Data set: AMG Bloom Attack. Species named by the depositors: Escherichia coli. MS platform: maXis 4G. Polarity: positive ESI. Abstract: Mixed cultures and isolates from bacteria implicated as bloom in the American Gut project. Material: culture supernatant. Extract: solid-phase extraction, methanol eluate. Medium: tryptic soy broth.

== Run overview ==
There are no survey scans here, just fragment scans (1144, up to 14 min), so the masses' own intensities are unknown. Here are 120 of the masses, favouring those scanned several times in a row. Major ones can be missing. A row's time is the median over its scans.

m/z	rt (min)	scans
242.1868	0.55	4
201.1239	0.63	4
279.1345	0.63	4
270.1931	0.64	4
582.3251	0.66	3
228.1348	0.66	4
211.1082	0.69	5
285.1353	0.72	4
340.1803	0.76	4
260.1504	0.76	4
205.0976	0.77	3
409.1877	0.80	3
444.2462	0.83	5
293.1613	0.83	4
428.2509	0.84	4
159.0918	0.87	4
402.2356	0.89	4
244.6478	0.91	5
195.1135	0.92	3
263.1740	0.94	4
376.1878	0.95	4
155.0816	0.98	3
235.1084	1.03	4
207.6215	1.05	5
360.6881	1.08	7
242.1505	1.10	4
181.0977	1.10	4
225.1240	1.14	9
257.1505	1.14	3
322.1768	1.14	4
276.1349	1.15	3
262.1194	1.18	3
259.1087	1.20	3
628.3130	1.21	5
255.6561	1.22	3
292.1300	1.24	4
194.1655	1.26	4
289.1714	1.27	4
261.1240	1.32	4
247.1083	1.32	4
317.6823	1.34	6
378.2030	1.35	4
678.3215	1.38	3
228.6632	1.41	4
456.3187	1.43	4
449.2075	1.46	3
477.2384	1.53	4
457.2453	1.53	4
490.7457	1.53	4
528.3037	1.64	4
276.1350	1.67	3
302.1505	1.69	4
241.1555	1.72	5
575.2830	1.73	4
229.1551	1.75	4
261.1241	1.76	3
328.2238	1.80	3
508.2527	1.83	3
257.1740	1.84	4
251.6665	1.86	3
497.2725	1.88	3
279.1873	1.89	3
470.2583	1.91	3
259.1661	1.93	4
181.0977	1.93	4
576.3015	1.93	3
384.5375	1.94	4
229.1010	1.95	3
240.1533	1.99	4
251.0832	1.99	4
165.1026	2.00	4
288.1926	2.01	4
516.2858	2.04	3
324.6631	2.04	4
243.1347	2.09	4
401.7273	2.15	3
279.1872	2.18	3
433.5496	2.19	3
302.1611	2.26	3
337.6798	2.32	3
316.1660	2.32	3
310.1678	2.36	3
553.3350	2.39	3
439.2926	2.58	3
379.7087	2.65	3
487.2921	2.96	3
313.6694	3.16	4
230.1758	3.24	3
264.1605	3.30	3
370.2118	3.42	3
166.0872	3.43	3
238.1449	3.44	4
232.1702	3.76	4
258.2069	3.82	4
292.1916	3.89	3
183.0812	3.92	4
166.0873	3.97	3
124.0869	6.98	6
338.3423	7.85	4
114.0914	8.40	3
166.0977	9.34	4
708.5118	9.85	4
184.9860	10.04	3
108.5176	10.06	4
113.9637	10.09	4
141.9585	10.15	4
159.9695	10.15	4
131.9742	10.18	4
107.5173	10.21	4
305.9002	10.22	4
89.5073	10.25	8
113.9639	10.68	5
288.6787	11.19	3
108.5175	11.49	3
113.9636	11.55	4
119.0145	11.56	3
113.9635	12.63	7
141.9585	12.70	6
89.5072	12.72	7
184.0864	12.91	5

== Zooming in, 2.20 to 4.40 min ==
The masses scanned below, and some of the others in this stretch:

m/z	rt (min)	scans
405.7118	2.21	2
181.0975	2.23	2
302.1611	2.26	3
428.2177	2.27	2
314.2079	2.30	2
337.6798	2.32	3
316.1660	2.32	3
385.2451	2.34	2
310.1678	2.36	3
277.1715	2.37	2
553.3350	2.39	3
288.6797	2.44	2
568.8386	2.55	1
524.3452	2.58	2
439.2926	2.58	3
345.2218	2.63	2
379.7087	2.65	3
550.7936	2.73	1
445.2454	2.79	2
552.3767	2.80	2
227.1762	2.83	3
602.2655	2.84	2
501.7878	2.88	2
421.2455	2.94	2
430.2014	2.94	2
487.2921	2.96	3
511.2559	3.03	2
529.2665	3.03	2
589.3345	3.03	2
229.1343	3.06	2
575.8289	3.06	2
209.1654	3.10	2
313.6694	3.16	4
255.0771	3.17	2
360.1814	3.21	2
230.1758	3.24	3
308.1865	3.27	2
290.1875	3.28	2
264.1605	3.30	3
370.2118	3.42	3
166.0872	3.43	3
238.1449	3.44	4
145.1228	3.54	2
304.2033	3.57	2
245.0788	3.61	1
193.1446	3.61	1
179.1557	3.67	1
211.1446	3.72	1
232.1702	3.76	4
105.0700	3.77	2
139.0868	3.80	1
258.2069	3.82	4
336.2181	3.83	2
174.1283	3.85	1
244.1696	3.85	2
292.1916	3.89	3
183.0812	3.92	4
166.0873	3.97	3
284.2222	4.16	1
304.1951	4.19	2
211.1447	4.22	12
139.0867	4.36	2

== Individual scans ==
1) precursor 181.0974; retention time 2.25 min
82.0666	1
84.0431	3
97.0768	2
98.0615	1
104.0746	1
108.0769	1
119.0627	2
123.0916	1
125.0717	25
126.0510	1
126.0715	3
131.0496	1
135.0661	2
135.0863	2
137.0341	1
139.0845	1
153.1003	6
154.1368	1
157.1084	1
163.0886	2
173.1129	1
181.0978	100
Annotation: Composition C9H13N2O2+; not identified further. A better scan would help confirm this.
Peak assignments:
- 181.0978 = precursor
- 125.0717 = C6H9N2O+ (loss of C3H4O)
- 98.0615 = C5H8NO+ (loss of C4H5NO)
- 97.0768 = C5H9N2+ (loss of C4H4O2)
- 84.0431 = C4H6NO+ (loss of C5H7NO)
- 82.0666 = C5H8N+ (loss of C4H5NO2)

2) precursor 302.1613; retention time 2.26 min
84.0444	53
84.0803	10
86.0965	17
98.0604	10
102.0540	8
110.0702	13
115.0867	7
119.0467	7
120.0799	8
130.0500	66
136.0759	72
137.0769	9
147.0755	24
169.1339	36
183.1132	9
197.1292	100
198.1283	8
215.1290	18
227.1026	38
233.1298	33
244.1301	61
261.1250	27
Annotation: By mass alone: 115.0867 C5H11N2O+, 102.0540 C4H8NO2+, 86.0965 C5H12N+, 84.0803 C5H10N+. Commonly read as 86.0965 (leucine or isoleucine immonium), though other structures fit. Ranked ion formulas (unconfirmed): C15H20N5O2+ 0.46.

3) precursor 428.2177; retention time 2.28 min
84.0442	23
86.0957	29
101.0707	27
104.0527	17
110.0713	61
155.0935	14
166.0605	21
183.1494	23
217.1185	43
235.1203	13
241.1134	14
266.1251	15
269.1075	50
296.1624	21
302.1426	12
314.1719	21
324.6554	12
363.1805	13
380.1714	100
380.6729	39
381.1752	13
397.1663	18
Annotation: By mass alone: 101.0707 C4H9N2O+, 86.0957 C5H12N+. Commonly read as 86.0957 (leucine or isoleucine immonium), though other structures fit. Ranked ion formulas (unconfirmed): C23H30N3O5+ 0.31.

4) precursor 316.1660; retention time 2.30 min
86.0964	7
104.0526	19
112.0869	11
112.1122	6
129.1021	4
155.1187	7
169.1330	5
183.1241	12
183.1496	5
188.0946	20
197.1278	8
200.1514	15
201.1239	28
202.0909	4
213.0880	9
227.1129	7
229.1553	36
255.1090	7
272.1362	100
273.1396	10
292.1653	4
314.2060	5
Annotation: By mass alone: 112.1122 C7H14N+, 86.0964 C5H12N+.

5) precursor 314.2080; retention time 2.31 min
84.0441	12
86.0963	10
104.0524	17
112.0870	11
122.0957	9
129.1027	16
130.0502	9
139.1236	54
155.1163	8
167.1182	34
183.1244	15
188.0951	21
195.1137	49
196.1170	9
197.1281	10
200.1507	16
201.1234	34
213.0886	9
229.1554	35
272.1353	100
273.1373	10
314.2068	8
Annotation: Composition C15H28N3O4+; not identified further. Class: Carboxylic acids and derivatives. A better scan would help confirm this.
Peak assignments:
- 314.2068 = precursor
- 229.1554 = C11H21N2O3+ (loss of C4H7NO)
- 213.0886 = C9H13N2O4+
- 201.1234 = C9H17N2O3+
- 197.1281 = C10H17N2O2+
- 195.1137 = C10H15N2O2+
- 167.1182 = C9H15N2O+
- 155.1163 = C8H15N2O+
- 139.1236 = C8H15N2+
- 130.0502 = C5H8NO3+
- 129.1027 = C6H13N2O+
- 122.0957 = C8H12N+
- 112.0870 = C5H10N3+
- 86.0963 = C5H12N+
- 84.0441 = C4H6NO+

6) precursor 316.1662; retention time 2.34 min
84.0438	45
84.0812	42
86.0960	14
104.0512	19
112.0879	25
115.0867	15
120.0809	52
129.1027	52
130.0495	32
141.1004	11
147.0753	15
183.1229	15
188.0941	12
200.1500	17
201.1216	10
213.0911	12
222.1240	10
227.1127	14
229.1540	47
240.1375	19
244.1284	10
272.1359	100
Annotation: Best ion formula, uncertain: C17H22N3O3+. Another ion of the same compound would help confirm this.
Peak assignments:
- 240.1375 = C16H18NO+ (loss of CH4N2O2)
- 222.1240 = C11H16N3O2+ (loss of C6H6O)
- 213.0911 = C14H13O2+
- 201.1216 = C9H17N2O3+
- 147.0753 = C5H11N2O3+
- 130.0495 = C5H8NO3+
- 129.1027 = C6H13N2O+
- 120.0809 = C8H10N+
- 115.0867 = C5H11N2O+
- 112.0879 = C5H10N3+
- 86.0960 = C5H12N+
- 84.0812 = C5H10N+
- 84.0438 = C4H6NO+

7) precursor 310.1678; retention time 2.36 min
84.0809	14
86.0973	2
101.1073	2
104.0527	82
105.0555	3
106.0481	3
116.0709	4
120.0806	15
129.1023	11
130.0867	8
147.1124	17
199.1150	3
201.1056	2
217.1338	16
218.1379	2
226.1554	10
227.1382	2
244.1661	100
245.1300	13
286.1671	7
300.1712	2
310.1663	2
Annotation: Best ion formula, uncertain: C16H24NO5+. Possibly formed in the source.

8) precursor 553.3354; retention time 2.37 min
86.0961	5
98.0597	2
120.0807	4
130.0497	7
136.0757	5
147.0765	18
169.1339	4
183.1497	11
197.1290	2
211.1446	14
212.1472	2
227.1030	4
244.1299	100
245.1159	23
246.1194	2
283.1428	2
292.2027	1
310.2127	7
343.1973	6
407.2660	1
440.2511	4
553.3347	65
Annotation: Tentatively CC(C)CC(N)C(=O)N1CCCC1C(=O)NC(C(=O)N1CCCC1C(=O)NC(CCC(N)=O)C(=O)O)C(C)C or a related isomer (C26H44N6O7, [M+H]+).
Peak assignments:
- 553.3347 = precursor
- 343.1973 = C15H27N4O5+
- 310.2127 = C16H28N3O3+
- 244.1299 = C10H18N3O4+
- 211.1446 = C11H19N2O2+
- 183.1497 = C10H19N2O+
- 169.1339 = C9H17N2O+
- 147.0765 = C5H11N2O3+
- 136.0757 = C8H10NO+
- 130.0497 = C5H8NO3+
- 120.0807 = C8H10N+
- 86.0961 = C5H12N+

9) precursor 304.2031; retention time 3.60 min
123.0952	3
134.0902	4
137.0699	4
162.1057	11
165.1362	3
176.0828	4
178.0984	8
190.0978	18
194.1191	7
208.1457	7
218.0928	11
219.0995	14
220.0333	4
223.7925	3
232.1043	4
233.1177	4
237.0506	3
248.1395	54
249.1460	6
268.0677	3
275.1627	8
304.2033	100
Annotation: Best ion formula, uncertain: C17H26N3O2+. A better scan would help confirm this.
Peak assignments:
- 304.2033 = precursor
- 248.1395 = C13H18N3O2+ (loss of C4H8)
- 218.0928 = C11H12N3O2+ (loss of C6H14)
- 194.1191 = C11H16NO2+
- 190.0978 = C10H12N3O+
- 178.0984 = C9H12N3O+
- 176.0828 = C9H10N3O+
- 137.0699 = C7H9N2O+

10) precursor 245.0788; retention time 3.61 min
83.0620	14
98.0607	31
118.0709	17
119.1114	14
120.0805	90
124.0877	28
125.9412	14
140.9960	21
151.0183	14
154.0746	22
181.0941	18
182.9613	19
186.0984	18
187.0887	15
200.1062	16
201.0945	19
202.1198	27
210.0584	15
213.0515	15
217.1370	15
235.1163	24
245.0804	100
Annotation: Mass differences fit CH4O to 213.0515. By mass alone: 83.0620 C4H7N2+.

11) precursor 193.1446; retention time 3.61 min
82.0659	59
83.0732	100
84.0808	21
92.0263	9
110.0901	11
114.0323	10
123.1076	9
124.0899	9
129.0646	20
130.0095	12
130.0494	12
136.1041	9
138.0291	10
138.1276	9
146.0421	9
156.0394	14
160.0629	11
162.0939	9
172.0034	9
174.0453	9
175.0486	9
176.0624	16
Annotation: By mass alone: 84.0808 C5H10N+, 82.0659 C5H8N+. Commonly read as 84.0808 (lysine or pipecolate immonium), though other structures fit.

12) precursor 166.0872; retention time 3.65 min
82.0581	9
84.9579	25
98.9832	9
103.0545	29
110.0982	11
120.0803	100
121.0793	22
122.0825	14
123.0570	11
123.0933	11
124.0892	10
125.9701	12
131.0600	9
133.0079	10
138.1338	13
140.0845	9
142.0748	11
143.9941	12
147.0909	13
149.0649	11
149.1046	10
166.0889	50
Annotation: By mass alone: 103.0545 C8H7+. Ranked ion formulas (unconfirmed): C9H12NO2+ 0.43.

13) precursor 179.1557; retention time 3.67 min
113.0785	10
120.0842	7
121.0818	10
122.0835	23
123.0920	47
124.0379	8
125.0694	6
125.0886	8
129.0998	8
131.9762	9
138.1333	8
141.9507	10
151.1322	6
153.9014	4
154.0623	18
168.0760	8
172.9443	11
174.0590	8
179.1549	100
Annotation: Composition C11H19N2+; not identified further. A better scan would help confirm this.

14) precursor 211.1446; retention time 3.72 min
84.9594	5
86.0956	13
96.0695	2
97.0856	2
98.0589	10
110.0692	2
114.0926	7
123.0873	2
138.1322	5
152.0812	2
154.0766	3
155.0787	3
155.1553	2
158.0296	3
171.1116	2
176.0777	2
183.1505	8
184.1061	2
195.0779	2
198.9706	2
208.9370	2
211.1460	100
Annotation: Tentatively Cyclo(proline-leucine), CC(C)CC1NC(=O)C2CCCN2C1=O or a related isomer (C11H18N2O2, [M+H]+). Class: Carboxylic acids and derivatives.
Peak assignments:
- 211.1460 = precursor
- 183.1505 = C10H19N2O+ (loss of CO)
- 171.1116 = C8H15N2O2+ (loss of C3H4)
- 155.1553 = C9H19N2+ (loss of C2O2)
- 114.0926 = C6H12NO+ (loss of C5H7NO)
- 98.0589 = C5H8NO+
- 86.0956 = C5H12N+

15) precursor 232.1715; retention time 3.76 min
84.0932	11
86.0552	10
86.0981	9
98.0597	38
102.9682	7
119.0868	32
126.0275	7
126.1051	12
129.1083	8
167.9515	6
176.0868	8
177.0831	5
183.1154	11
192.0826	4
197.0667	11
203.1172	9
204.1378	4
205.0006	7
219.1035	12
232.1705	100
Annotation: Best ion formula, uncertain: C15H22NO+. A better scan would help confirm this.
Peak assignments:
- 232.1705 = precursor
- 204.1378 = C13H18NO+ (loss of C2H4)
- 183.1154 = C14H15+
- 119.0868 = C9H11+
- 98.0597 = C5H8NO+

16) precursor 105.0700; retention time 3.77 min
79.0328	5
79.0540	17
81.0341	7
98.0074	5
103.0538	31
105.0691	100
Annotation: Best ion formula, uncertain: C8H9+.

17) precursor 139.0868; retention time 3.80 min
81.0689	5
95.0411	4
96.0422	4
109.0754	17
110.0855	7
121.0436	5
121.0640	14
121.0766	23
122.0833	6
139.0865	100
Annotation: C7H11N2O+; most likely C7H10N2O as [M+H]+. No structure assigned.
Possible structures for C7H10N2O [M+H]+ (probability):
- 2-(3-methylpyrazin-2-yl)ethanol, Cc1nccnc1CCO, p=0.22
- 2-(6-methylpyrazin-2-yl)ethanol, Cc1cncc(CCO)n1, p=0.21
- 2-(5-methylpyrazin-2-yl)ethanol, Cc1cnc(CCO)cn1, p=0.05
- 3-(2-methyl-1H-imidazol-5-yl)prop-2-en-1-ol, Cc1ncc(C=CCO)[nH]1, p=0.03
- something else, p=0.49
Peak assignments:
- 139.0865 = precursor
- 121.0766 = C7H9N2+ (loss of H2O)
- 109.0754 = C6H9N2+ (loss of CH2O)
- 81.0689 = C6H9+ (loss of CH2N2O)

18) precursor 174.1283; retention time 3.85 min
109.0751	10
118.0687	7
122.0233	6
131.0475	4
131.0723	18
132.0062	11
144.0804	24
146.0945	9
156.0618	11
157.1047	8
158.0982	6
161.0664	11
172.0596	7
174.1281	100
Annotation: C12H16N+; most likely C12H15N as [M+H]+. No structure assigned.

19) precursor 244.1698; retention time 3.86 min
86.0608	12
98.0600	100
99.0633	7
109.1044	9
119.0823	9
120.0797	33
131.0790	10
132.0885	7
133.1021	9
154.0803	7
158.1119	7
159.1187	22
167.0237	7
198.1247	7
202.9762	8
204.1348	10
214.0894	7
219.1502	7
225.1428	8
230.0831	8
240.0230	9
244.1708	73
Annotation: Best ion formula, uncertain: C16H22NO+.
Peak assignments:
- 244.1708 = precursor
- 133.1021 = C10H13+
- 120.0797 = C8H10N+
- 98.0600 = C5H8NO+
- 86.0608 = C4H8NO+

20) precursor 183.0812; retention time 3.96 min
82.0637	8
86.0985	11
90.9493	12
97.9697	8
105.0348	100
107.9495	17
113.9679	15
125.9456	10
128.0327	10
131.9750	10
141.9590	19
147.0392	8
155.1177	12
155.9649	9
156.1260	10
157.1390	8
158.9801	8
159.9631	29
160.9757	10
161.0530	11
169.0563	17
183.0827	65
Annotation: Mass differences fit C6H6 to 105.0348.

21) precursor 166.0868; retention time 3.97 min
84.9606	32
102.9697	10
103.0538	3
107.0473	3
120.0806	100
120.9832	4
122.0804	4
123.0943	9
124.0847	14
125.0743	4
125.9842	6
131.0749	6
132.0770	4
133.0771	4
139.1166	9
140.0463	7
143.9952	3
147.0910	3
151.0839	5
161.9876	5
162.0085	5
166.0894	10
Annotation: Composition C9H12NO2+; not identified further.
Possible structures (probability):
- Cinnamic acid, O=C(O)C=Cc1ccccc1 as [M+NH4]+, p=0.22
- Phenylalanine, NC(Cc1ccccc1)C(=O)O as [M+H]+, p=0.05
- something else, p=0.73
Peak assignments:
- 120.0806 = C8H10N+ (loss of CH2O2)

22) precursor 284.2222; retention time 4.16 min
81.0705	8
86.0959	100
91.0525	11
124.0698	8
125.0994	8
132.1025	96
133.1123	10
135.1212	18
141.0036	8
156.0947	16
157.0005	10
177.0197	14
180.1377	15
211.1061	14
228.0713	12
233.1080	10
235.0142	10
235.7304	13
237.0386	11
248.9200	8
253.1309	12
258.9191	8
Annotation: C16H30NO3+; most likely C16H29NO3 as [M+H]+. No structure assigned. Class: Carboxylic acids and derivatives.
Peak assignments:
- 180.1377 = C11H18NO+
- 132.1025 = C6H14NO2+
- 86.0959 = C5H12N+
- 81.0705 = C6H9+

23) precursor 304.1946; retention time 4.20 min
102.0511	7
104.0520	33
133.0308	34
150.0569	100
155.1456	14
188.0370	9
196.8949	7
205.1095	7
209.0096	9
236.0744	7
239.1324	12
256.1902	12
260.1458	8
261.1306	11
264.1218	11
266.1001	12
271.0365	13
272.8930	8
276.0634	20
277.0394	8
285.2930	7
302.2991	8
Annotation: Tentatively 2-(decanoylamino)-4-methylsulfanylbutanoic acid, CCCCCCCCCC(=O)NC(CCSC)C(=O)O or a related isomer (C15H29NO3S, [M+H]+). Class: Carboxylic acids and derivatives.
Possible structures for C15H29NO3S [M+H]+ (probability):
- 2-(decanoylamino)-4-methylsulfanylbutanoic acid, CCCCCCCCCC(=O)NC(CCSC)C(=O)O, p=0.31
- something else, p=0.69
Peak assignments:
- 256.1902 = C14H26NO3+ (loss of CH4S)
- 150.0569 = C5H12NO2S+
- 133.0308 = C5H9O2S+
- 104.0520 = C4H10NS+

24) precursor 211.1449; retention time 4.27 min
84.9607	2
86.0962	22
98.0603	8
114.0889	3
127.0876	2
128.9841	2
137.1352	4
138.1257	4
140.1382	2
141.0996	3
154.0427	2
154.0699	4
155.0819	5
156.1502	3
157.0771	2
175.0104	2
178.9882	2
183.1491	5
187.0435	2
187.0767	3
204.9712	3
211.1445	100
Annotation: Composition C11H19N2O2+; not identified further. Class: Carboxylic acids and derivatives.
Possible structures for C11H18N2O2 [M+H]+ (probability):
- Cyclo(proline-leucine), CC(C)CC1NC(=O)C2CCCN2C1=O, p=0.10
- CCCCC1NC(=O)C2CCCN2C1=O, p=0.07
- something else, p=0.83
Peak assignments:
- 211.1445 = precursor
- 183.1491 = C10H19N2O+ (loss of CO)
- 155.0819 = C7H11N2O2+ (loss of C4H8)
- 127.0876 = C6H11N2O+ (loss of C5H8O)
- 98.0603 = C5H8NO+
- 86.0962 = C5H12N+

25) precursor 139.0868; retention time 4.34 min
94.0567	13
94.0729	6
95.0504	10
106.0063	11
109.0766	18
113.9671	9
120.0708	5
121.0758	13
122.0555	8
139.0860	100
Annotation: C7H11N2O+; most likely C7H10N2O as [M+H]+. No structure assigned.

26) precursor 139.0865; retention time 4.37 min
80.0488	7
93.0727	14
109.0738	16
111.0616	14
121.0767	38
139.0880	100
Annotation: C7H11N2O+; most likely C7H10N2O as [M+H]+. No structure assigned.
Possible structures for C7H10N2O [M+H]+ (probability):
- (5-cyclopropyl-1H-imidazol-2-yl)methanol, OCc1ncc(C2CC2)[nH]1, p=0.12
- CCc1cncc(CO)n1 (in silico), p=0.10
- [1-(1H-imidazol-5-yl)cyclopropyl]methanol, OCC1(c2cnc[nH]2)CC1, p=0.06
- something else, p=0.72
Peak assignments:
- 139.0880 = precursor
- 121.0767 = C7H9N2+ (loss of H2O)
- 80.0488 = C5H6N+ (loss of C2H5NO)

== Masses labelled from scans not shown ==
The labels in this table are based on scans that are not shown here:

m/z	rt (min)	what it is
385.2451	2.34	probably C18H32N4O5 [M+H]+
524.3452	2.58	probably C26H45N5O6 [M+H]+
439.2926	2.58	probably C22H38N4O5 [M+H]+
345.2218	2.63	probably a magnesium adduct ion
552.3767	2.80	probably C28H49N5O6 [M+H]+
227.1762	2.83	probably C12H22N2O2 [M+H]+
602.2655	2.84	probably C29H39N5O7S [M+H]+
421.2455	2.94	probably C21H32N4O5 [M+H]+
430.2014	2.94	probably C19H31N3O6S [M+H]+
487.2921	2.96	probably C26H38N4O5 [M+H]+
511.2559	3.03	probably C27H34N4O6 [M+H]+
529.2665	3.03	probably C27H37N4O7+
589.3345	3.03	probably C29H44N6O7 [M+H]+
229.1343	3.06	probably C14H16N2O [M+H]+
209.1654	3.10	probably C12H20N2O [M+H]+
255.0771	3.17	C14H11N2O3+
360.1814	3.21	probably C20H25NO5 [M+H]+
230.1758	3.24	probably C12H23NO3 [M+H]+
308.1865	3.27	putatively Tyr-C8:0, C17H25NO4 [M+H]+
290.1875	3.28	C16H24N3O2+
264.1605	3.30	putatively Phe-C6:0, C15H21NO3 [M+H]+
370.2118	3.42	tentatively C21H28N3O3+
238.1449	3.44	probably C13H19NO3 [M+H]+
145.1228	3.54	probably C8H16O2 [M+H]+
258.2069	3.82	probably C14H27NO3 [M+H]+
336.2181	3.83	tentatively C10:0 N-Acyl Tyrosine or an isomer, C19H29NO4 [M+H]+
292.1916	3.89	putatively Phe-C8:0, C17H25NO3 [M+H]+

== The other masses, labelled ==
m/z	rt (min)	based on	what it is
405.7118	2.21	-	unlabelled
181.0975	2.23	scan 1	probably C9H13N2O2+
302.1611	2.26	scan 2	unlabelled
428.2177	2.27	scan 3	unlabelled
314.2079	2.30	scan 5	probably C15H28N3O4+
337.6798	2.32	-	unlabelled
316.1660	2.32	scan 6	tentatively C17H22N3O3+
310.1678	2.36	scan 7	tentatively C16H24NO5+
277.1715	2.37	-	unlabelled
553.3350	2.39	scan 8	tentatively CC(C)CC(N)C(=O)N1CCCC1C(=O)NC(C(=O)N1CCCC1C(=O)NC(CCC(N)=O)C(=O)O)C(C)C or an isomer, C26H44N6O7 [M+H]+
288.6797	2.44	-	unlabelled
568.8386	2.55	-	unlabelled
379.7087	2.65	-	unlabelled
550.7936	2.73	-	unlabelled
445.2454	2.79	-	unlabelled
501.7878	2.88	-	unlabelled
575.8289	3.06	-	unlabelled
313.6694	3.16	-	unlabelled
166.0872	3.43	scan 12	unlabelled
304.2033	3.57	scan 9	tentatively C17H26N3O2+
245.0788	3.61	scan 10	unlabelled
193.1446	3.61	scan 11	unlabelled
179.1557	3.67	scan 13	probably C11H19N2+
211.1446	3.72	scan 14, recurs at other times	tentatively Cyclo(proline-leucine) or an isomer, C11H18N2O2 [M+H]+ (perhaps background, or a peak's tail)
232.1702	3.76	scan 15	tentatively C15H22NO+
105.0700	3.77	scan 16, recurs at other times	tentatively C8H9+ (perhaps background, or a peak's tail)
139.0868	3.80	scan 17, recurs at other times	probably C7H10N2O [M+H]+ (perhaps background, or a peak's tail)
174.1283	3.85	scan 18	probably C12H15N [M+H]+
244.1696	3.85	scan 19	tentatively C16H22NO+
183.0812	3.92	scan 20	unlabelled
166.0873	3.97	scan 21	C9H12NO2+
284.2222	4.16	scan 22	probably C16H29NO3 [M+H]+
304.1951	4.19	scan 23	tentatively 2-(decanoylamino)-4-methylsulfanylbutanoic acid or an isomer, C15H29NO3S [M+H]+
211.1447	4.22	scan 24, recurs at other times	C11H19N2O2+ (perhaps background, or a peak's tail)
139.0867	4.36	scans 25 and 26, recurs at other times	probably C7H10N2O [M+H]+ (perhaps background, or a peak's tail)